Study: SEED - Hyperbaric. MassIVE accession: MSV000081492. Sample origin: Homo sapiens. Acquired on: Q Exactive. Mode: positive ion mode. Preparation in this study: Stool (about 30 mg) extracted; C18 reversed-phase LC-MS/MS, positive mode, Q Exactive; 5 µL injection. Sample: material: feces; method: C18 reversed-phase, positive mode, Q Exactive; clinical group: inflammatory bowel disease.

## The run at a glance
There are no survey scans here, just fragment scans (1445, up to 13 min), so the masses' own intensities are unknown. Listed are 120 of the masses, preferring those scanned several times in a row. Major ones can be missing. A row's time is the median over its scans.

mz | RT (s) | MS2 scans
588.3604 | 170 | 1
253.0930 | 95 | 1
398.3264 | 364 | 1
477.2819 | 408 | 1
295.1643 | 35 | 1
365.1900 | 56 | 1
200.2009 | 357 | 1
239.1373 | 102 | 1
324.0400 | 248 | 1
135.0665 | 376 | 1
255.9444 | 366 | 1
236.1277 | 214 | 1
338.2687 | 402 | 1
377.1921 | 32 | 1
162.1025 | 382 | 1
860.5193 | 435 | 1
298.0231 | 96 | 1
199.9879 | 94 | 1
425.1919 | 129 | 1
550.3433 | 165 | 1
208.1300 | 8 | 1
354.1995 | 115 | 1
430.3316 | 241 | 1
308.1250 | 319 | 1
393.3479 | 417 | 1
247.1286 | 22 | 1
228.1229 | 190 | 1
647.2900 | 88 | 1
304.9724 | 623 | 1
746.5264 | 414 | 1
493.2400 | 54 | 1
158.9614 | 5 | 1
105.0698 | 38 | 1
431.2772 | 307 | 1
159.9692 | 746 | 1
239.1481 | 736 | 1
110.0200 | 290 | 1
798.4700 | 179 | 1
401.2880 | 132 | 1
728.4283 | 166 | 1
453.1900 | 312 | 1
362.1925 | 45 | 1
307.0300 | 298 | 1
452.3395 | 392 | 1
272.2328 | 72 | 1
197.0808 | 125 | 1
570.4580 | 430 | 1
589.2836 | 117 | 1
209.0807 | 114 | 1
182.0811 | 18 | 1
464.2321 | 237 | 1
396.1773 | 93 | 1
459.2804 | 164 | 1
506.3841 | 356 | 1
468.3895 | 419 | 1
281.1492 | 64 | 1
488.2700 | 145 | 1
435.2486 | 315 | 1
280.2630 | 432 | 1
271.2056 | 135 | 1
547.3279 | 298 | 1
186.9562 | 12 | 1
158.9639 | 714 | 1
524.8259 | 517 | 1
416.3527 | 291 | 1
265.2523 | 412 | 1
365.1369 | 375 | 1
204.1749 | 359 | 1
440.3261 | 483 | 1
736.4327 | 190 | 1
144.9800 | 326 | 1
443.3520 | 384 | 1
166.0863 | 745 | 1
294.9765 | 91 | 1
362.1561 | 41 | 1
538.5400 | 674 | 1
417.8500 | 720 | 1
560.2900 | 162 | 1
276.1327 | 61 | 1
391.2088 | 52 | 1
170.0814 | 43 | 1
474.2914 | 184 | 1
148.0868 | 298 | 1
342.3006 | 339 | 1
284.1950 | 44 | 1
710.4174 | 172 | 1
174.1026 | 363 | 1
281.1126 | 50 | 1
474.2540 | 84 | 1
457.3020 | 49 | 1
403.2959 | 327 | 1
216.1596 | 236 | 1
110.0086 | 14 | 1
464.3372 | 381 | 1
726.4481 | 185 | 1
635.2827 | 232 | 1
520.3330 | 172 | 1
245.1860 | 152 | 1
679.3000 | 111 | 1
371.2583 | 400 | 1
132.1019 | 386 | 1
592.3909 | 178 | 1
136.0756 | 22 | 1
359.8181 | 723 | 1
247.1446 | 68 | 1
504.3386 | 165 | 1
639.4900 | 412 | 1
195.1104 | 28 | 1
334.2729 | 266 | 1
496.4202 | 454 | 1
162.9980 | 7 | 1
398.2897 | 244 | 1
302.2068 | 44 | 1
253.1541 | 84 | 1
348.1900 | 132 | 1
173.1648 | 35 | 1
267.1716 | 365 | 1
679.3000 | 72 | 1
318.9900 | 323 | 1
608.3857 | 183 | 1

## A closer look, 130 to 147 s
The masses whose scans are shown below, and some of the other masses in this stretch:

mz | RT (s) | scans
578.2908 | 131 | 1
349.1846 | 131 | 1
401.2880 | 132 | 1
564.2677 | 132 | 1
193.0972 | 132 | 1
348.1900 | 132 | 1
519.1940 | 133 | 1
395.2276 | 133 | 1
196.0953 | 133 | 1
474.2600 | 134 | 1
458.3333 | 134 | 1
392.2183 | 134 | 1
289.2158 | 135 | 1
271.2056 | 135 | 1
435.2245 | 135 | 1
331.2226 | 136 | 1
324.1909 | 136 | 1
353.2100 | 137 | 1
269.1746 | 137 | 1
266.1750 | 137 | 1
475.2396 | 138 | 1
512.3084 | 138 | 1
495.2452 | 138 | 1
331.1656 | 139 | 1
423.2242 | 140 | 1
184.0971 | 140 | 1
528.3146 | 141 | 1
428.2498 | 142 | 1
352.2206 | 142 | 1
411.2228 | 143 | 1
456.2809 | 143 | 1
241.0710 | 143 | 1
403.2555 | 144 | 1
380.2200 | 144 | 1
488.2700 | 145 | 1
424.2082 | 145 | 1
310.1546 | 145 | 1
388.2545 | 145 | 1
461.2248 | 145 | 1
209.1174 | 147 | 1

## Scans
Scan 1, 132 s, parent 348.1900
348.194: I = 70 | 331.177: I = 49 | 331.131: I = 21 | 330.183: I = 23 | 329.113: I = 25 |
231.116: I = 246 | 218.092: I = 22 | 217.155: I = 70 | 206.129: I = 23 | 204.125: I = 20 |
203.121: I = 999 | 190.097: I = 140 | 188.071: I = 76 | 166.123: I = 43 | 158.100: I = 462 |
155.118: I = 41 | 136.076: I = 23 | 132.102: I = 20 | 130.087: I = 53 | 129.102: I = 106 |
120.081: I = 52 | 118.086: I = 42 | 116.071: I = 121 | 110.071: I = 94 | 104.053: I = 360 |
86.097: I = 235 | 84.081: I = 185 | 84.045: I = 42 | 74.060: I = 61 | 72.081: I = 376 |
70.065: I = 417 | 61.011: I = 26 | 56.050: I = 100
Low-mass fragments fit 130.087 C6H12NO2+, 129.102 C6H13N2O+, 120.081 C8H10N+, 116.071 C5H10NO2+, 110.071 C5H8N3+, 86.097 C5H12N+, 84.081 C5H10N+, 74.060 C3H8NO+, 72.081 C4H10N+, 70.065 C4H8N+, 56.050 C3H6N+. Commonly read as 86.097 (leucine or isoleucine immonium), 84.081 (lysine or pipecolate immonium), 70.065 (proline immonium), though other structures fit.

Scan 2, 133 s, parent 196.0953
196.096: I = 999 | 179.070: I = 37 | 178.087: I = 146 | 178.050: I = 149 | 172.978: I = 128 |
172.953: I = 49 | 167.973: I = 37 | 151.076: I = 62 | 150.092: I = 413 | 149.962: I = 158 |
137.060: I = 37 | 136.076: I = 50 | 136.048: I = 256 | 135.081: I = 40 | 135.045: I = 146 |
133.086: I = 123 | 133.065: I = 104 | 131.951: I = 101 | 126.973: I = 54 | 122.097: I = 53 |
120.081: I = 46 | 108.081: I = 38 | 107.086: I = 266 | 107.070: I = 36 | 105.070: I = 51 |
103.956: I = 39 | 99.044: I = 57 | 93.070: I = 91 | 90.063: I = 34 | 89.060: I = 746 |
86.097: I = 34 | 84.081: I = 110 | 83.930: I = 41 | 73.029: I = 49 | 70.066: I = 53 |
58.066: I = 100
Low-mass fragments fit 150.092 C9H12NO+, 136.076 C8H10NO+, 135.081 C9H11O+, 108.081 C7H10N+, 107.086 C8H11+, 105.070 C8H9+, 99.044 C5H7O2+, 93.070 C7H9+, 89.060 C4H9O2+, 84.081 C5H10N+, 73.029 C3H5O2+, 70.066 C4H8N+, 58.066 C3H8N+. Commonly read as 89.060 (polyethylene glycol unit), though other structures fit.

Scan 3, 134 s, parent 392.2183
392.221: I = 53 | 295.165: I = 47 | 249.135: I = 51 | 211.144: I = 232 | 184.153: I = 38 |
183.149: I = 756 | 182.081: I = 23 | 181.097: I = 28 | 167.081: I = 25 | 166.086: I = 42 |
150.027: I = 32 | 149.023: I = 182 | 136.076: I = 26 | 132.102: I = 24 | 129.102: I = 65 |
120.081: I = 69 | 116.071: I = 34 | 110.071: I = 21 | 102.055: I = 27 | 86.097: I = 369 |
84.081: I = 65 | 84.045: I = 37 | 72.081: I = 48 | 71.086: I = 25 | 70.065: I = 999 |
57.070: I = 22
Ion C20H30N3O5+, likely [M+H]+ of C20H29N3O5; structure open.
Assigned peaks:
  392.221 precursor
  295.165 C15H23N2O4+ (C5H7NO lost)
  211.144 C11H19N2O2+
  183.149 C10H19N2O+
  166.086 C9H12NO2+
  149.023 C8H5O3+
  129.102 C6H13N2O+
  120.081 C8H10N+
  86.097 C5H12N+
  84.081 C5H10N+
  72.081 C4H10N+
  70.065 C4H8N+
Structure candidates for C20H29N3O5 [M+H]+, most likely first:
  Pro-Ile-Tyr, CCC(C)C(NC(=O)C1CCCN1)C(=O)NC(Cc1ccc(O)cc1)C(=O)O 0.25
  Pro-Leu-Tyr, CC(C)CC(NC(=O)C1CCCN1)C(=O)NC(Cc1ccc(O)cc1)C(=O)O 0.06
  none of these 0.69

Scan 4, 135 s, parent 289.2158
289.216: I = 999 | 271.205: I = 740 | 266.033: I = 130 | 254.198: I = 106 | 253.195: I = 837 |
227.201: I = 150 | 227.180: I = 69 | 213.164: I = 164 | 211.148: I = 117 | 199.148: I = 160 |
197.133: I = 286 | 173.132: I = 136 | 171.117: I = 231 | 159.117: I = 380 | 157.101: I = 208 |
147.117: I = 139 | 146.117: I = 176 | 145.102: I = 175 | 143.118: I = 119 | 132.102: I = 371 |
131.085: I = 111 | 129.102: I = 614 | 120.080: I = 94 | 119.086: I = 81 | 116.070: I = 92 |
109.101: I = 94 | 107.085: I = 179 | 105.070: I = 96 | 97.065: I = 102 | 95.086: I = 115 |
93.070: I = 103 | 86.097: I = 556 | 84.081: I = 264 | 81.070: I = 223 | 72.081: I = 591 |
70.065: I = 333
Neutral losses: H2O to 271.205, 2 H2O to 253.195. Low-mass fragments fit 173.132 C13H17+, 171.117 C13H15+, 159.117 C12H15+, 157.101 C12H13+, 147.117 C11H15+, 145.102 C11H13+, 131.085 C10H11+, 119.086 C9H11+, 109.101 C8H13+, 107.085 C8H11+, 105.070 C8H9+, 97.065 C6H9O+, 95.086 C7H11+, 93.070 C7H9+, 86.097 C5H12N+, 84.081 C5H10N+, 81.070 C6H9+, 72.081 C4H10N+, 70.065 C4H8N+. Commonly read as 86.097 (leucine or isoleucine immonium), 84.081 (lysine or pipecolate immonium), 70.065 (proline immonium), though other structures fit.

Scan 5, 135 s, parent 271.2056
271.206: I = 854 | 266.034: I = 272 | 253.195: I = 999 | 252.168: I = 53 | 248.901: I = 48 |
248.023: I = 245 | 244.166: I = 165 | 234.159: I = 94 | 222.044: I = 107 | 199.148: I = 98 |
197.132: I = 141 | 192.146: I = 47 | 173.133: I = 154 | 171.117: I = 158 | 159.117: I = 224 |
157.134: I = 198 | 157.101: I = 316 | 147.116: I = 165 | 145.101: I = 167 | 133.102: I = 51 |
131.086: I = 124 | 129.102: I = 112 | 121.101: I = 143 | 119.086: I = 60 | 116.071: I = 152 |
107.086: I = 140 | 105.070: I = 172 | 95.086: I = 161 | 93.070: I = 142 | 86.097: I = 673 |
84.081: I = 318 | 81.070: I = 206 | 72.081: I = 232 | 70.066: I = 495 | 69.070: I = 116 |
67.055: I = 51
Neutral losses: H2O to 253.195. Low-mass fragments fit 173.133 C13H17+, 171.117 C13H15+, 159.117 C12H15+, 157.101 C12H13+, 145.101 C11H13+, 133.102 C10H13+, 131.086 C10H11+, 121.101 C9H13+, 119.086 C9H11+, 107.086 C8H11+, 105.070 C8H9+, 95.086 C7H11+, 93.070 C7H9+, 81.070 C6H9+, 70.066 C4H8N+, 69.070 C5H9+, 67.055 C5H7+. Commonly read as 70.066 (proline immonium), though other structures fit.

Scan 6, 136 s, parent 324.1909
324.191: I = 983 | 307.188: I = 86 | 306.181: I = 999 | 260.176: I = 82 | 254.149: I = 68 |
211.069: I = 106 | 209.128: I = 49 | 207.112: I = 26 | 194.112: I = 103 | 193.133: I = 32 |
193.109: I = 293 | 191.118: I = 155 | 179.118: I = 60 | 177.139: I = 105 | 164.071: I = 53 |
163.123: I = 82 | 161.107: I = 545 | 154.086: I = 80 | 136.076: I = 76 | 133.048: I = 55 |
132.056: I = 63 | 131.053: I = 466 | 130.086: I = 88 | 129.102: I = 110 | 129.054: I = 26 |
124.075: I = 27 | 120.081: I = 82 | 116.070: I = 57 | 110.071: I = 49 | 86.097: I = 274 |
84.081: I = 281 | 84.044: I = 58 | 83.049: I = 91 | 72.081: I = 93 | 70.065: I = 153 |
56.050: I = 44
Neutral losses: H2O to 306.181. Low-mass fragments fit 163.123 C10H15N2+, 161.107 C10H13N2+, 136.076 C8H10NO+, 129.102 C6H13N2O+, 120.081 C8H10N+, 116.070 C5H10NO2+, 86.097 C5H12N+, 84.081 C5H10N+, 84.044 C4H6NO+, 83.049 C5H7O+, 72.081 C4H10N+, 70.065 C4H8N+. Commonly read as 86.097 (leucine or isoleucine immonium), 84.081 (lysine or pipecolate immonium), 70.065 (proline immonium), though other structures fit.

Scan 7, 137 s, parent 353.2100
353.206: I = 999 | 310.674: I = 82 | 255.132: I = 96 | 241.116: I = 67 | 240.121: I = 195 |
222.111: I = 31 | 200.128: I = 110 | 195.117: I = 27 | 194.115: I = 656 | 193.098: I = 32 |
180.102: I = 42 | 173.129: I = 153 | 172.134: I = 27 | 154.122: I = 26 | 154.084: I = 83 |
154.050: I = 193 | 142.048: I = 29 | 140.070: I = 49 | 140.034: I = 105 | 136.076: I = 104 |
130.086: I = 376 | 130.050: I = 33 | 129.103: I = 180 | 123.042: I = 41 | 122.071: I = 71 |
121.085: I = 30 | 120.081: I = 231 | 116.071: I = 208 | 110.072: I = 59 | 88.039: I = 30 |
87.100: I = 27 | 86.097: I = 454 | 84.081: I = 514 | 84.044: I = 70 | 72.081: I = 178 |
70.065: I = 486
Low-mass fragments fit 173.129 C8H17N2O2+, 140.034 C6H6NO3+, 136.076 C8H10NO+, 130.086 C6H12NO2+, 129.103 C6H13N2O+, 122.071 C6H8N3+, 120.081 C8H10N+, 116.071 C5H10NO2+, 86.097 C5H12N+, 84.081 C5H10N+, 84.044 C4H6NO+, 72.081 C4H10N+, 70.065 C4H8N+. Commonly read as 136.076 (tyrosine immonium), 120.081 (phenylalanine immonium), 86.097 (leucine or isoleucine immonium), though other structures fit.

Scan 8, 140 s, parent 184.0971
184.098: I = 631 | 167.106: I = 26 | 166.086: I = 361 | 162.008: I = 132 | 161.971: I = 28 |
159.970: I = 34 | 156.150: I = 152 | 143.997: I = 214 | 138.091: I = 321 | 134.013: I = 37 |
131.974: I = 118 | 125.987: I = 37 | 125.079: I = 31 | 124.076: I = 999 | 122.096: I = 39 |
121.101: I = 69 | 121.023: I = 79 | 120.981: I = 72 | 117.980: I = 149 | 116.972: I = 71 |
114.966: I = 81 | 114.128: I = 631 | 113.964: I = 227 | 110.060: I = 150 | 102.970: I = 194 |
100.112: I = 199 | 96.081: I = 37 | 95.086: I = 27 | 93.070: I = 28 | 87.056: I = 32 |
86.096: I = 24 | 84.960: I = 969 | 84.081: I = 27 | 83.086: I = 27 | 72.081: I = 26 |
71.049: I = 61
Composition C9H14NO3+; not identified further. A better scan would help confirm this.

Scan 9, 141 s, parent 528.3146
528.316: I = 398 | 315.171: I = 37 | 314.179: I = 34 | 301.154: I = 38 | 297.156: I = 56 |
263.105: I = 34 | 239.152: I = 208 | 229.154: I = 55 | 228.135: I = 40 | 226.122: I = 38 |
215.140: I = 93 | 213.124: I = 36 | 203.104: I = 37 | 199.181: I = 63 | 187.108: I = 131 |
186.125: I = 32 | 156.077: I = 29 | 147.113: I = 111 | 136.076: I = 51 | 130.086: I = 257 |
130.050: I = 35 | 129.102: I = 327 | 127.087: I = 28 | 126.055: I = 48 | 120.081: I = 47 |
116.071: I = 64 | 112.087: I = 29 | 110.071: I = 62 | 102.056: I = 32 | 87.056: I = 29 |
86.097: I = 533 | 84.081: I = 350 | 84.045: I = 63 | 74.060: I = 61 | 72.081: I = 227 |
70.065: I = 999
Low-mass fragments fit 147.113 C6H15N2O2+, 136.076 C8H10NO+, 130.086 C6H12NO2+, 129.102 C6H13N2O+, 116.071 C5H10NO2+, 110.071 C5H8N3+, 86.097 C5H12N+, 84.081 C5H10N+, 84.045 C4H6NO+, 74.060 C3H8NO+, 72.081 C4H10N+, 70.065 C4H8N+. Commonly read as 86.097 (leucine or isoleucine immonium), 84.081 (lysine or pipecolate immonium), 70.065 (proline immonium), though other structures fit.

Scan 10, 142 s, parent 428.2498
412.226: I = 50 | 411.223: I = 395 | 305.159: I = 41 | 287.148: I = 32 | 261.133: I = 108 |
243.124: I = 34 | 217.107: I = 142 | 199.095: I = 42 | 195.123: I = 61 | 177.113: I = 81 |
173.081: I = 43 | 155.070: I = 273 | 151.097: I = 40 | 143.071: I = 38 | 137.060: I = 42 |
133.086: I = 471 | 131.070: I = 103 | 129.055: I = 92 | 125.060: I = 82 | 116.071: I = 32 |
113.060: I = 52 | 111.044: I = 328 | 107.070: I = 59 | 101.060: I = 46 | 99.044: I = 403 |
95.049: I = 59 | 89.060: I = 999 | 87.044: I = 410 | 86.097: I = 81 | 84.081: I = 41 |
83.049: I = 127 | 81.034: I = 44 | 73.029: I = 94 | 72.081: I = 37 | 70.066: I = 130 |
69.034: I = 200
Ion C18H38NO10+, likely [M+NH4]+ of C18H34O10; structure open.
Assigned peaks:
  411.223 C18H35O10+ (NH3 lost)
  217.107 C10H17O5+
  195.123 C8H19O5+
  177.113 C8H17O4+
  173.081 C8H13O4+
  155.070 C8H11O3+
  151.097 C6H15O4+
  137.060 C8H9O2+
  133.086 C6H13O3+
  131.070 C6H11O3+
  129.055 C6H9O3+
  125.060 C7H9O2+
  113.060 C6H9O2+
  111.044 C6H7O2+
  107.070 C4H11O3+
  101.060 C5H9O2+
  99.044 C5H7O2+
  95.049 C6H7O+
  89.060 C4H9O2+
  87.044 C4H7O2+
  83.049 C5H7O+
  81.034 C5H5O+
  73.029 C3H5O2+
  69.034 C4H5O+

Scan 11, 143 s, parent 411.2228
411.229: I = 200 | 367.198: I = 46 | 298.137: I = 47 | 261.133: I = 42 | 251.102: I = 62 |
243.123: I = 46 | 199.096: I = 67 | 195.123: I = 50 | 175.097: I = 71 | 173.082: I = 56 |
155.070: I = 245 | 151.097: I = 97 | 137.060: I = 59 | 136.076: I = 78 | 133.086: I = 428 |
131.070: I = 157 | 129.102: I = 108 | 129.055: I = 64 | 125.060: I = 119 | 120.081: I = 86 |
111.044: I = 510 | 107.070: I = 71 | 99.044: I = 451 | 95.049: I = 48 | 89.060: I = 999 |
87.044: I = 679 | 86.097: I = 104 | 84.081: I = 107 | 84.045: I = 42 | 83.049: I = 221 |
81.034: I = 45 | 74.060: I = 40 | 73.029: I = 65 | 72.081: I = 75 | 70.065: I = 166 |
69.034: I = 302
Comes out with scan 10, and together they fit one molecule, C18H34O10, as [M+NH4]+ there and [M+H]+ here. From this scan alone: Low-mass fragments fit 155.070 C8H11O3+, 136.076 C8H10NO+, 133.086 C6H13O3+, 131.070 C6H11O3+, 125.060 C7H9O2+, 120.081 C8H10N+, 111.044 C6H7O2+, 107.070 C4H11O3+, 99.044 C5H7O2+, 89.060 C4H9O2+, 87.044 C4H7O2+, 86.097 C5H12N+, 84.081 C5H10N+, 83.049 C5H7O+, 73.029 C3H5O2+, 72.081 C4H10N+, 70.065 C4H8N+, 69.034 C4H5O+. Commonly read as 133.086 (polyethylene glycol unit), 89.060 (polyethylene glycol unit), 70.065 (proline immonium), though other structures fit.

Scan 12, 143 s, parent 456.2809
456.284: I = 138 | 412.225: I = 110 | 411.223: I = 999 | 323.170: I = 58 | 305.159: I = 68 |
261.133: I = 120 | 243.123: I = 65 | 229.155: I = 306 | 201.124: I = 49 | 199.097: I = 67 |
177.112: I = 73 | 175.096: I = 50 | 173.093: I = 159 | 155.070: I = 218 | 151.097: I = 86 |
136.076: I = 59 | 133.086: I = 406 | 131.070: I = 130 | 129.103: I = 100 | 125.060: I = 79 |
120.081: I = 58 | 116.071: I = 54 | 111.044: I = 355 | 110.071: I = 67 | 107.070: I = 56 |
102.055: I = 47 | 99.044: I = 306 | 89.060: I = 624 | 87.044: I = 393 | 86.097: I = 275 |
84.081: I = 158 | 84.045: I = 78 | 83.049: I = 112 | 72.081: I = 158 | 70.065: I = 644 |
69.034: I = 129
Best ion formula, uncertain: C21H38N5O6+. This spectrum alone may not be enough to confirm it.
Assigned peaks:
  456.284 precursor
  411.223 C19H31N4O6+ (C2H7N lost)
  261.133 C12H21O6+
  243.123 C12H19O5+
  229.155 C11H21N2O3+
  201.124 C9H17N2O3+
  199.097 C10H15O4+
  173.093 C7H13N2O3+
  155.070 C8H11O3+
  151.097 C6H15O4+
  136.076 C8H10NO+
  131.070 C6H11O3+
  129.103 C6H13N2O+
  125.060 C7H9O2+
  120.081 C8H10N+
  116.071 C5H10NO2+
  111.044 C6H7O2+
  110.071 C5H8N3+
  107.070 C4H11O3+
  102.055 C4H8NO2+
  99.044 C5H7O2+
  87.044 C4H7O2+
  86.097 C5H12N+
  84.081 C5H10N+
  84.045 C4H6NO+
  83.049 C5H7O+
  72.081 C4H10N+
  70.065 C4H8N+
  69.034 C4H5O+

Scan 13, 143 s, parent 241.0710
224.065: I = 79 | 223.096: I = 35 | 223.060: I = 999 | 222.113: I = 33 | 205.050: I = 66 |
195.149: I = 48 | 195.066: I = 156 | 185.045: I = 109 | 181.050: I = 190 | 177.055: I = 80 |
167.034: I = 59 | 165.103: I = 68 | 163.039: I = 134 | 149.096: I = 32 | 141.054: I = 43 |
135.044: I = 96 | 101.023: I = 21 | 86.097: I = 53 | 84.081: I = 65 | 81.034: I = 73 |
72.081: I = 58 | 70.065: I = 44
Ion C11H13O6+, likely [M+H]+ of C11H12O6; structure open.
Assigned peaks:
  223.060 C11H11O5+ (H2O lost)
  205.050 C11H9O4+ (2 H2O lost)
  195.066 C10H11O4+ (CH2O2 lost)
  185.045 C8H9O5+ (C3H4O lost)
  181.050 C9H9O4+ (C2H4O2 lost)
  177.055 C10H9O3+ (CH2O2 + H2O lost)
  167.034 C8H7O4+ (C3H6O2 lost)
  163.039 C9H7O3+ (C2H6O3 lost)
  141.054 C7H9O3+
  135.044 C8H7O2+
  81.034 C5H5O+

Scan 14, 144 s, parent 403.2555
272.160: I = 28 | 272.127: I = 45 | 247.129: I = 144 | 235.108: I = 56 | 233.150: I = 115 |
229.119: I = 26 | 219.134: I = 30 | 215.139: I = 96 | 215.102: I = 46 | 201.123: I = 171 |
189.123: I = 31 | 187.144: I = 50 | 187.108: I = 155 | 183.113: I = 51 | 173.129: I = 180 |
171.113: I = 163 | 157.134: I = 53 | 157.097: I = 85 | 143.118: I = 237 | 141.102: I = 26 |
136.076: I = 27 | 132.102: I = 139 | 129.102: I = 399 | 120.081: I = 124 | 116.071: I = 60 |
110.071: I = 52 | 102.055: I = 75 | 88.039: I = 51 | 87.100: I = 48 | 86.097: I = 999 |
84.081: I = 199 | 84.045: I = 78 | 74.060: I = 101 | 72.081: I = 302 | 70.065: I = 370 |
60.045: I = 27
Ion C18H35N4O6+, likely [M+H]+ of C18H34N4O6; structure open. Class: Polypeptides.
Assigned peaks:
  247.129 C10H19N2O5+
  233.150 C10H21N2O4+
  215.139 C10H19N2O3+
  215.102 C9H15N2O4+
  201.123 C9H17N2O3+
  187.144 C9H19N2O2+
  187.108 C8H15N2O3+
  183.113 C9H15N2O2+
  173.129 C8H17N2O2+
  171.113 C8H15N2O2+
  157.134 C8H17N2O+
  157.097 C7H13N2O2+
  143.118 C7H15N2O+
  132.102 C6H14NO2+
  129.102 C6H13N2O+
  120.081 C8H10N+
  116.071 C5H10NO2+
  110.071 C5H8N3+
  102.055 C4H8NO2+
  88.039 C3H6NO2+
  86.097 C5H12N+
  84.081 C5H10N+
  84.045 C4H6NO+
  74.060 C3H8NO+
  72.081 C4H10N+
  70.065 C4H8N+

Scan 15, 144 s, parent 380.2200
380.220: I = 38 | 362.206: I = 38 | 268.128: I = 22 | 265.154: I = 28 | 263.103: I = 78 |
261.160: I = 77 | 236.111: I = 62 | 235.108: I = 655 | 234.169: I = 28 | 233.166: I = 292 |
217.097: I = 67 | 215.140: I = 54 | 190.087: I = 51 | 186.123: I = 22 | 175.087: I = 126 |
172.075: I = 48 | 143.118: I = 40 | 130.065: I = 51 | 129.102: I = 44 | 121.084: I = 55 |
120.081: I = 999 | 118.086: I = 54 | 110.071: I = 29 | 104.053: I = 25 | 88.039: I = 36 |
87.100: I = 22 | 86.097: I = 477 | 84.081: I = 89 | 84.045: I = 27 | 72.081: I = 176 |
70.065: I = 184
[M+H]+ of C19H29N3O5; a weak lead is Leu-Thr-Phe, CC(C)CC(N)C(=O)NC(C(=O)NC(Cc1ccccc1)C(=O)O)C(C)O or something close to it.
Assigned peaks:
  380.220 precursor
  263.103 C13H15N2O4+
  261.160 C15H21N2O2+
  235.108 C12H15N2O3+
  233.166 C14H21N2O+
  217.097 C12H13N2O2+
  215.140 C10H19N2O3+
  190.087 C11H12NO2+
  175.087 C10H11N2O+
  172.075 C11H10NO+
  143.118 C7H15N2O+
  130.065 C9H8N+
  129.102 C6H13N2O+
  120.081 C8H10N+
  118.086 C5H12NO2+
  86.097 C5H12N+
  84.081 C5H10N+
  72.081 C4H10N+
  70.065 C4H8N+

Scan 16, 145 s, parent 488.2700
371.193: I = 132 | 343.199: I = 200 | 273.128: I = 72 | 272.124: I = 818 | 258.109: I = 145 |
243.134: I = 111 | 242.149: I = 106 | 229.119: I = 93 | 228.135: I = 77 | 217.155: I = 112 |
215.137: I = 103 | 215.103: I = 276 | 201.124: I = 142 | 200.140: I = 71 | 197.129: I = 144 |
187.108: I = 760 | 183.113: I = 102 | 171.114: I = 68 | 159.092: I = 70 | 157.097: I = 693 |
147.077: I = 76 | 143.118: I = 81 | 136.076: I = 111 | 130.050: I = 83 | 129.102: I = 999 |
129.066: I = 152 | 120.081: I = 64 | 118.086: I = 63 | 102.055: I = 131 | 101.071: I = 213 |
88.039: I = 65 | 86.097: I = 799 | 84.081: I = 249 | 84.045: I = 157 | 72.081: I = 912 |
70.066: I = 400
Best ion formula, uncertain: C21H38N5O8+.
Assigned peaks:
  371.193 C16H27N4O6+
  343.199 C15H27N4O5+
  272.124 C11H18N3O5+
  258.109 C10H16N3O5+
  243.134 C11H19N2O4+
  242.149 C11H20N3O3+
  229.119 C10H17N2O4+
  228.135 C10H18N3O3+
  217.155 C10H21N2O3+
  215.103 C9H15N2O4+
  201.124 C9H17N2O3+
  200.140 C9H18N3O2+
  197.129 C10H17N2O2+
  187.108 C8H15N2O3+
  183.113 C9H15N2O2+
  171.114 C8H15N2O2+
  159.092 C10H11N2+
  157.097 C7H13N2O2+
  147.077 C5H11N2O3+
  143.118 C7H15N2O+
  136.076 C8H10NO+
  130.050 C5H8NO3+
  129.102 C6H13N2O+
  129.066 C5H9N2O2+
  120.081 C8H10N+
  118.086 C5H12NO2+
  102.055 C4H8NO2+
  101.071 C4H9N2O+
  88.039 C3H6NO2+
  86.097 C5H12N+
  84.081 C5H10N+
  84.045 C4H6NO+
  72.081 C4H10N+
  70.066 C4H8N+

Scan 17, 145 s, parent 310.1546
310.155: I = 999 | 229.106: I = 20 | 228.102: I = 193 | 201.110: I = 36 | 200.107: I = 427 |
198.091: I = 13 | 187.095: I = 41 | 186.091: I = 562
Ion C18H20N3O2+, likely [M+H]+ of C18H19N3O2; structure open. Class: Indoles and derivatives.
Assigned peaks:
  310.155 precursor
  228.102 C14H14NO2+ (C4H6N2 lost)
  200.107 C13H14NO+
  186.091 C12H12NO+
Structure candidates for C18H19N3O2 [M+H]+, most likely first:
  Cc1nccn1CC1CCc2c(c3cccc(O)c3n2C)C1=O 0.27
  Cc1nccn1CC1CCc2c(c3ccc(O)cc3n2C)C1=O 0.13
  Cc1nccn1CC1CCc2c(c3cc(O)ccc3n2C)C1=O 0.10
  none of these 0.50

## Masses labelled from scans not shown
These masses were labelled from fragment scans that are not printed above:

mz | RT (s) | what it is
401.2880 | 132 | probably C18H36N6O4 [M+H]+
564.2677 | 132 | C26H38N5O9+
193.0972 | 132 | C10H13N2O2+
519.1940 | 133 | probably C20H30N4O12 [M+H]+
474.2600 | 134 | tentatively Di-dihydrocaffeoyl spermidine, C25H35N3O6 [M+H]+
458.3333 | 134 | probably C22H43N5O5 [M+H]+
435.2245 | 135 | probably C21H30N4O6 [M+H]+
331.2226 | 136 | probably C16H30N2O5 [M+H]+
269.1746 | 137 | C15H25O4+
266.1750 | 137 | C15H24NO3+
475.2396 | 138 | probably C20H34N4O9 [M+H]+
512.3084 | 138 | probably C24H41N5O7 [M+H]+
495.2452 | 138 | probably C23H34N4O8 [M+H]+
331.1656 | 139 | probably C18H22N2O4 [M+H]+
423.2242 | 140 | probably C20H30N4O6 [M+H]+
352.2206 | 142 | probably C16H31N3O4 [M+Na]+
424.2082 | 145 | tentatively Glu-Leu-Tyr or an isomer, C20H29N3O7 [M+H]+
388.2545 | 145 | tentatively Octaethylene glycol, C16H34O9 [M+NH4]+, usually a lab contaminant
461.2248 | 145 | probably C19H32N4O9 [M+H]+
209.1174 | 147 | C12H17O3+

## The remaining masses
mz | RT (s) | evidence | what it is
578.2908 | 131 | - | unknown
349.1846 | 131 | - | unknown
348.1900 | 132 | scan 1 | unknown
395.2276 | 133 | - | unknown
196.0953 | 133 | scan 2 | unknown
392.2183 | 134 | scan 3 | probably C20H29N3O5 [M+H]+
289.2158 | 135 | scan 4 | unknown
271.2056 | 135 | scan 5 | unknown
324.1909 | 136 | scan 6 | unknown
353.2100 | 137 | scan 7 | unknown
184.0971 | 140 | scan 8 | probably C9H14NO3+
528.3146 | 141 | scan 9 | unknown
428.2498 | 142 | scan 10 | probably C18H34O10 [M+NH4]+, in a PEG-type series, so probably a contaminant
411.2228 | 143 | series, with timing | probably [M+H]+ of the molecule that gives 428.2498 (C18H34O10), in a PEG-type series, so probably a contaminant
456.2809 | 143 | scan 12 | tentatively C21H38N5O6+
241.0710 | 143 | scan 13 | probably C11H12O6 [M+H]+
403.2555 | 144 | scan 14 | probably C18H34N4O6 [M+H]+
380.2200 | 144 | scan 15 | tentatively Leu-Thr-Phe or an isomer, C19H29N3O5 [M+H]+
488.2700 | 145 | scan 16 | tentatively C21H38N5O8+
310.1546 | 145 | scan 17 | probably C18H19N3O2 [M+H]+

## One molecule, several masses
- At 142 s, 2 masses probably come from one molecule, C18H34O10, in a PEG-type series, so probably a contaminant: 428.2498 [M+NH4]+ and 411.2228 [M+H]+.